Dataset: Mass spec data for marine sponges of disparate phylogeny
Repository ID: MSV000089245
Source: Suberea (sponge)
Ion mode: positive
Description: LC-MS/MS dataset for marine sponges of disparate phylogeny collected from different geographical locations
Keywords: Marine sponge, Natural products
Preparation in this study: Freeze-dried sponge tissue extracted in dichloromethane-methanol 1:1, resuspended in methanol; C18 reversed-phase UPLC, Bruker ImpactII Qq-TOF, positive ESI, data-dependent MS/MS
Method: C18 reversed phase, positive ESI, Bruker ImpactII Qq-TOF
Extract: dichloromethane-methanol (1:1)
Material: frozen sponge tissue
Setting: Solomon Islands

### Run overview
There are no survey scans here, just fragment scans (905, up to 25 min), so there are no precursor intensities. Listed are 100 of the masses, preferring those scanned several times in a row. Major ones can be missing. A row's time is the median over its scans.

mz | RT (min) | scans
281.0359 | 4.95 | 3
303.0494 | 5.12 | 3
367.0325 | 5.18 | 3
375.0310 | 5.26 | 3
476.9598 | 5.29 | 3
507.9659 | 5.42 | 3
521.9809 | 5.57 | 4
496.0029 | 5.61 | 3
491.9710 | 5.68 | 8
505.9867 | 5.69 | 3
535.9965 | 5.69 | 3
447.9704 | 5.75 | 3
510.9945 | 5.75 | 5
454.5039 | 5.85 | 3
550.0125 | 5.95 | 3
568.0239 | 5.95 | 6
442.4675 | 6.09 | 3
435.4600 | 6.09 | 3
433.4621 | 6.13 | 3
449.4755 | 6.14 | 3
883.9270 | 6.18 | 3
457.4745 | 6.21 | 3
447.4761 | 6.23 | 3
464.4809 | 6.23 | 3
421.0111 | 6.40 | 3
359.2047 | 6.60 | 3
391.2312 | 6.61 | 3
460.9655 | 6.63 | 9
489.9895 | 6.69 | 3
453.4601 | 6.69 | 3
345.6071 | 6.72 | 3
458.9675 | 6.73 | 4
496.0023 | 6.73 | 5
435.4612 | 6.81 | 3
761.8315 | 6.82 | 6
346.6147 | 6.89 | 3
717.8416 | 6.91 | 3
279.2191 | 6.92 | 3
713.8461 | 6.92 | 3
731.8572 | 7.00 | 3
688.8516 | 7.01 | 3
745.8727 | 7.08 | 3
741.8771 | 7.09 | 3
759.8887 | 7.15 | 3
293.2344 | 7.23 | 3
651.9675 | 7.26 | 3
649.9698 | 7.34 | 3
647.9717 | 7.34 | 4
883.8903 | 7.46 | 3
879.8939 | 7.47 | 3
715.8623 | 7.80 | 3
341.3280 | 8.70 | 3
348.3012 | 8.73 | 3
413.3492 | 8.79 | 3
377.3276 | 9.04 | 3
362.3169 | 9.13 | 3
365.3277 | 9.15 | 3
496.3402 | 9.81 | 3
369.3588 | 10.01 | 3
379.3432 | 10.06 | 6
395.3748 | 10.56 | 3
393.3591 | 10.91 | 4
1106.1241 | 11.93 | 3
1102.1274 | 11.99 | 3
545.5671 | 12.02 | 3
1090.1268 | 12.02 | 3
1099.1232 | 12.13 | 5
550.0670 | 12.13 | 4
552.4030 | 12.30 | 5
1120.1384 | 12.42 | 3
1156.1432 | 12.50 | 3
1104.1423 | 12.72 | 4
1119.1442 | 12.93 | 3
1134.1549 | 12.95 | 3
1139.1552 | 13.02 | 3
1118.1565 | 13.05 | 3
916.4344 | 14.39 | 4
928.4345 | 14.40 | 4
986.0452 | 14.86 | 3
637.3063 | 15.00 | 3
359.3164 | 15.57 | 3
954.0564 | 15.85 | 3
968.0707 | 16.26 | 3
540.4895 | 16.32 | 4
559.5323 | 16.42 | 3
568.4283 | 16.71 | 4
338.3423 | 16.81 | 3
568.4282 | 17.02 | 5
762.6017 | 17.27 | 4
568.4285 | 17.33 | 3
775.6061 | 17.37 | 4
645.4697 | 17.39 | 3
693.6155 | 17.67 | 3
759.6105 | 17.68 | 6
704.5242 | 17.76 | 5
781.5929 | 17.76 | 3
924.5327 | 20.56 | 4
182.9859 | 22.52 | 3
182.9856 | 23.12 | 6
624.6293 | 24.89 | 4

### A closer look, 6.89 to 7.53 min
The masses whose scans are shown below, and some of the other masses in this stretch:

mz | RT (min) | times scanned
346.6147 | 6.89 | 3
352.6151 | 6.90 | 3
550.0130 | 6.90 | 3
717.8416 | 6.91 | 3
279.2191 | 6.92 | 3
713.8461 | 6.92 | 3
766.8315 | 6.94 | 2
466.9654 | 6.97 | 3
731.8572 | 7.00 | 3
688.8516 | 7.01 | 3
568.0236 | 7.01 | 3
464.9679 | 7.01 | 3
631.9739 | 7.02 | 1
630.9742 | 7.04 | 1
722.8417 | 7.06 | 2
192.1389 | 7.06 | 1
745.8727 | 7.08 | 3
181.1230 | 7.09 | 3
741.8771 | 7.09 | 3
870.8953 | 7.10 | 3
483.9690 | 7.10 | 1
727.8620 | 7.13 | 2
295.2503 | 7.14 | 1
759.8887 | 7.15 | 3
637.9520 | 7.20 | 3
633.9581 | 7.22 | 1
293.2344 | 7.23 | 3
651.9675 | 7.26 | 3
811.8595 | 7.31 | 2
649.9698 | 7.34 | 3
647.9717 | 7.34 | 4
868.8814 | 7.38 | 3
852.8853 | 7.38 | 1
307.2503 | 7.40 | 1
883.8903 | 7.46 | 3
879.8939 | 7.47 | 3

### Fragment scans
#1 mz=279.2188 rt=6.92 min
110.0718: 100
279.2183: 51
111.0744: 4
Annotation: By mass alone: 110.0718 C5H8N3+. Commonly read as 110.0718 (histidine immonium), though other structures fit. Ranked ion formulas (unconfirmed): C15H27N4O+ 0.10. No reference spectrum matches.

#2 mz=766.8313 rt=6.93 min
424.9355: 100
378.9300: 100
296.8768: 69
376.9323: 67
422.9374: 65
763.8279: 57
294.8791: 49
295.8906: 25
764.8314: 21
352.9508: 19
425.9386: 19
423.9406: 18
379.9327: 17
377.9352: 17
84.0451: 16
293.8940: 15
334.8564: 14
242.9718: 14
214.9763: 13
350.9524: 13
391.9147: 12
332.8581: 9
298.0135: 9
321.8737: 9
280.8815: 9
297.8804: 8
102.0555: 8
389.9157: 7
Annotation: By mass alone: 102.0555 C4H8NO2+, 84.0451 C4H6NO+. Commonly read as 84.0451 (glutamate or glutamine fragment), though other structures fit. No confident formula. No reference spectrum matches.

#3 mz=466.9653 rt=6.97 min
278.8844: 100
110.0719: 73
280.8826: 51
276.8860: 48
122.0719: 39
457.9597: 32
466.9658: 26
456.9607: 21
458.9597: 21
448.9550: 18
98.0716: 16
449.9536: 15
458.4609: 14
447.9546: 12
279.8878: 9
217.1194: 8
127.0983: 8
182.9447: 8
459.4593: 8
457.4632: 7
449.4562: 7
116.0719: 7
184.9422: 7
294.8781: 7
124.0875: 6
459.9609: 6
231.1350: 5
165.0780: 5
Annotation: Neutral losses: H2O to 448.9550. By mass alone: 127.0983 C5H11N4+, 124.0875 C6H10N3+, 122.0719 C6H8N3+, 110.0719 C5H8N3+, 98.0716 C4H8N3+. Commonly read as 110.0719 (histidine immonium), though other structures fit. No confident formula. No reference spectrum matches.

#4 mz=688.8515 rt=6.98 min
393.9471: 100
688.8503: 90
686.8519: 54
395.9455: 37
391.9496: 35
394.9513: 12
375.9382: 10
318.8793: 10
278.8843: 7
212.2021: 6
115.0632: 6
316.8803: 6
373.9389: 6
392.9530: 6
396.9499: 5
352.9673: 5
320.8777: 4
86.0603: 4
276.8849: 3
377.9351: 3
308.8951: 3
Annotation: Likely inorganic or metal-containing ion. Confidence 0.80.

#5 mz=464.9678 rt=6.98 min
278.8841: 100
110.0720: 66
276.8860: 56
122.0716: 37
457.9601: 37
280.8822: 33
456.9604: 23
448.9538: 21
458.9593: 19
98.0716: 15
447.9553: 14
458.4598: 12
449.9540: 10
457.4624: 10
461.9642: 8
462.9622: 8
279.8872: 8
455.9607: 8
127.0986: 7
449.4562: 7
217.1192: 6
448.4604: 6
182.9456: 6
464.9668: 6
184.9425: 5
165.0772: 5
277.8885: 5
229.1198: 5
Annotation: By mass alone: 127.0986 C5H11N4+, 122.0716 C6H8N3+, 110.0720 C5H8N3+, 98.0716 C4H8N3+. Commonly read as 110.0720 (histidine immonium), though other structures fit. No confident formula. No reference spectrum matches.

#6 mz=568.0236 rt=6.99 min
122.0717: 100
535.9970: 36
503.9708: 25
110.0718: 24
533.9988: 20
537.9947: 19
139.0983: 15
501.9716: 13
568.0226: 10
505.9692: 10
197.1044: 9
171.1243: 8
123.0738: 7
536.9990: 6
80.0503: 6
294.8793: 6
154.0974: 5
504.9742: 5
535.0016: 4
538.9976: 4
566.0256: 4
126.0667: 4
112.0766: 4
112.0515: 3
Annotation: Neutral losses: CH4O to 535.9970. By mass alone: 171.1243 C7H15N4O+, 154.0974 C7H12N3O+, 139.0983 C6H11N4+, 122.0717 C6H8N3+, 110.0718 C5H8N3+. Commonly read as 110.0718 (histidine immonium), though other structures fit. No confident formula. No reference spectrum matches.

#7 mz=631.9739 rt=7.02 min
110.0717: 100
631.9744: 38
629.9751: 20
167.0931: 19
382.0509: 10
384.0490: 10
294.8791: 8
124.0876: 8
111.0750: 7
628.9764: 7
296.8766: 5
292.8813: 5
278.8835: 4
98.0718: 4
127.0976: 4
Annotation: By mass alone: 167.0931 C7H11N4O+, 124.0876 C6H10N3+, 110.0717 C5H8N3+. Commonly read as 110.0717 (histidine immonium), though other structures fit. No confident formula. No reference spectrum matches.

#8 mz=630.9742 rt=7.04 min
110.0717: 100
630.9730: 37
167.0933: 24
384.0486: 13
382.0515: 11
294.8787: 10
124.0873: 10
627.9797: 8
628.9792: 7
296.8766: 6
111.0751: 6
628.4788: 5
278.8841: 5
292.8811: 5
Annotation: By mass alone: 167.0933 C7H11N4O+, 124.0873 C6H10N3+, 110.0717 C5H8N3+. Commonly read as 110.0717 (histidine immonium), though other structures fit. No confident formula. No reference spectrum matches.

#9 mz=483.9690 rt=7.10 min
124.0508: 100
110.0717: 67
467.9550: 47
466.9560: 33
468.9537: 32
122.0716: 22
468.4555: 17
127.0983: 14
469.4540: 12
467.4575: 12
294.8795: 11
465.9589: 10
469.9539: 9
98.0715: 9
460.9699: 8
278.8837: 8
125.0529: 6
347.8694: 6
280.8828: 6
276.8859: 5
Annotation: By mass alone: 127.0983 C5H11N4+, 124.0508 C5H6N3O+, 122.0716 C6H8N3+, 110.0717 C5H8N3+, 98.0715 C4H8N3+. Commonly read as 110.0717 (histidine immonium), though other structures fit. No confident formula. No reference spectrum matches.

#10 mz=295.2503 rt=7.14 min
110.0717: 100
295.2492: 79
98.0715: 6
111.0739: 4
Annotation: C16H31N4O+; most likely C16H30N4O as [M+H]+. No structure assigned. Confidence 0.84.
Peak assignments: 98.0715 = C4H8N3+; 110.0717 = C5H8N3+; 295.2492 = C16H31N4O+ (precursor)

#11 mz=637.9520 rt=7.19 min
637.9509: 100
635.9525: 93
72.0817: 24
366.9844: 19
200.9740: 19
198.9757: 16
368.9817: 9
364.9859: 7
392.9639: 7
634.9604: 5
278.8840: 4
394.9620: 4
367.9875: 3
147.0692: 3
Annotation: Likely inorganic or metal-containing ion. Confidence 0.80.

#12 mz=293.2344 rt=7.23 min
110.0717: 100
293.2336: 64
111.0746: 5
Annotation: C16H29N4O+; most likely C16H28N4O as [M+H]+. No structure assigned. Confidence 0.86.
Peak assignments: 110.0717 = C5H8N3+; 293.2336 = C16H29N4O+ (precursor)

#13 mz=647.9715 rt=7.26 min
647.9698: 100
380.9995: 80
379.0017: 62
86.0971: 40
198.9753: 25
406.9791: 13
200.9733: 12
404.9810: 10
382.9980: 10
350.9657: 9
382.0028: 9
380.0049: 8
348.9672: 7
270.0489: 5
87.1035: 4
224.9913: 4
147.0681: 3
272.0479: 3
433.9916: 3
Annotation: Best ion formula, uncertain: C23H29Br3N3O4+. Confidence 0.87. Likely class: Phenol ethers.
Peak assignments: 86.0971 = C5H12N+; 198.9753 = C8H8BrO+; 224.9913 = C10H10BrO+; 270.0489 = C12H17BrNO+; 379.0017 = C13H21Br2N2O+; 382.9980 = C12H21Br2N2O2+; 404.9810 = C14H19Br2N2O2+; 647.9698 = C23H29Br3N3O4+ (precursor)

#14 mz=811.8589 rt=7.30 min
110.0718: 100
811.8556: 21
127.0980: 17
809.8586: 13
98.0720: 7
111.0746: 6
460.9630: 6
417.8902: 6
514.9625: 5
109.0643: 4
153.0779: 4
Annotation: By mass alone: 127.0980 C5H11N4+, 110.0718 C5H8N3+, 98.0720 C4H8N3+. Commonly read as 110.0718 (histidine immonium), though other structures fit. No confident formula. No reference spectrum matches.

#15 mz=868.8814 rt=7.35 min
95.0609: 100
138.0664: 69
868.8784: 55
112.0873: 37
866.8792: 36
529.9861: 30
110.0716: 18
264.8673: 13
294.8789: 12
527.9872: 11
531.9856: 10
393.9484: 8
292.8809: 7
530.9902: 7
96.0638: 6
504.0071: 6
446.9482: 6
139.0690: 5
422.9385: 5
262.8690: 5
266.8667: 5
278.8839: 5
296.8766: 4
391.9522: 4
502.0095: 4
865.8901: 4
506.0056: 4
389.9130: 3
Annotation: By mass alone: 138.0664 C6H8N3O+, 112.0873 C5H10N3+, 110.0716 C5H8N3+, 95.0609 C5H7N2+. Commonly read as 110.0716 (histidine immonium), though other structures fit. No confident formula. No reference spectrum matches.

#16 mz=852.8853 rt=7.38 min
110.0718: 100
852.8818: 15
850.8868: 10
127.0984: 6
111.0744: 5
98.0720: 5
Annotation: By mass alone: 127.0984 C5H11N4+, 110.0718 C5H8N3+, 98.0720 C4H8N3+. Commonly read as 110.0718 (histidine immonium), though other structures fit. No confident formula. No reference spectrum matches.

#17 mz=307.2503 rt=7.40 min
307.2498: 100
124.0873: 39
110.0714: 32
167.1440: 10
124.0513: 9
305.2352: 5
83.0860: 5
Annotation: Best ion formula, uncertain: C17H31N4O+. Confidence 0.62.
Candidates for C17H30N4O [M+H]+, with the chance of each: CCCCCCCCC=CC(=O)NCCCc1cnc(N)[nH]1 (in silico) 7%; CCCCCCCC(C)=CC(=O)NCCCc1cnc(N)[nH]1 (in silico) 3%; something else 90%
Peak assignments: 83.0860 = C6H11+; 110.0714 = C5H8N3+; 124.0513 = C5H6N3O+; 124.0873 = C6H10N3+; 167.1440 = C11H19O+; 307.2498 = C17H31N4O+ (precursor)

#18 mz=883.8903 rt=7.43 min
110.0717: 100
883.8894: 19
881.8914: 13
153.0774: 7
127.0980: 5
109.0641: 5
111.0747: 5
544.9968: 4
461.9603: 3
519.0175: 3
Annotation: By mass alone: 153.0774 C6H9N4O+, 127.0980 C5H11N4+, 110.0717 C5H8N3+. Commonly read as 110.0717 (histidine immonium), though other structures fit. No confident formula. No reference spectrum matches.

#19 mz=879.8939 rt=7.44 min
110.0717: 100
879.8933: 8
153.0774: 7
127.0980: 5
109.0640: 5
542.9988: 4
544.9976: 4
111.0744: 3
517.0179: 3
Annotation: By mass alone: 153.0774 C6H9N4O+, 127.0980 C5H11N4+, 110.0717 C5H8N3+. Commonly read as 110.0717 (histidine immonium), though other structures fit. No confident formula. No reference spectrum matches.

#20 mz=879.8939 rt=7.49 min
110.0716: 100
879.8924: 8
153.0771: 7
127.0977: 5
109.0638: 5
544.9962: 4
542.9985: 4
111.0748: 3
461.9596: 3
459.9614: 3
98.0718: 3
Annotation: By mass alone: 153.0771 C6H9N4O+, 110.0716 C5H8N3+. Commonly read as 110.0716 (histidine immonium), though other structures fit. No confident formula. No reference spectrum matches.

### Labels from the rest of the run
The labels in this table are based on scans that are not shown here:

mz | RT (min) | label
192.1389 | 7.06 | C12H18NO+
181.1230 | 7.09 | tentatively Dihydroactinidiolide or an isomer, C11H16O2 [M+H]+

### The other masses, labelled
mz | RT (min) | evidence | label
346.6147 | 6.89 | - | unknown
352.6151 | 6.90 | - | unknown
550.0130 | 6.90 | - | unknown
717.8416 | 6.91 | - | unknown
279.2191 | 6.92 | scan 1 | unknown
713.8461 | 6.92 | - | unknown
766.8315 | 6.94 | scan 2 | unknown
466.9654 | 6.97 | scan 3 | unknown
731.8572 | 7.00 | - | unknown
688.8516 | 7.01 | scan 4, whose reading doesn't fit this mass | unknown
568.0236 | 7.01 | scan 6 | unknown
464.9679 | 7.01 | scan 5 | unknown
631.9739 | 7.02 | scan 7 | unknown
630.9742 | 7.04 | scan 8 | unknown
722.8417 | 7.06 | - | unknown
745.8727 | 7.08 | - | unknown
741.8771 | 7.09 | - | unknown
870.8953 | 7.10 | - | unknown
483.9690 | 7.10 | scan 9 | unknown
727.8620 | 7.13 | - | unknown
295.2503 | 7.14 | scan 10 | probably C16H30N4O [M+H]+
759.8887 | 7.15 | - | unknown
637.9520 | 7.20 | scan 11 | probably an inorganic or metal-containing ion
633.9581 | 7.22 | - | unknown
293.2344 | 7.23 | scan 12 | probably C16H28N4O [M+H]+
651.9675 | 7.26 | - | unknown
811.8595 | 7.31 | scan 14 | unknown
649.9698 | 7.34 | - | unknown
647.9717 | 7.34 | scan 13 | tentatively C23H29Br3N3O4+
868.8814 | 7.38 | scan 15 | unknown
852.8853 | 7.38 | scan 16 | unknown
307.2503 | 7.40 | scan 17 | tentatively C17H31N4O+
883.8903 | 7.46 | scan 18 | unknown
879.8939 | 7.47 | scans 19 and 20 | unknown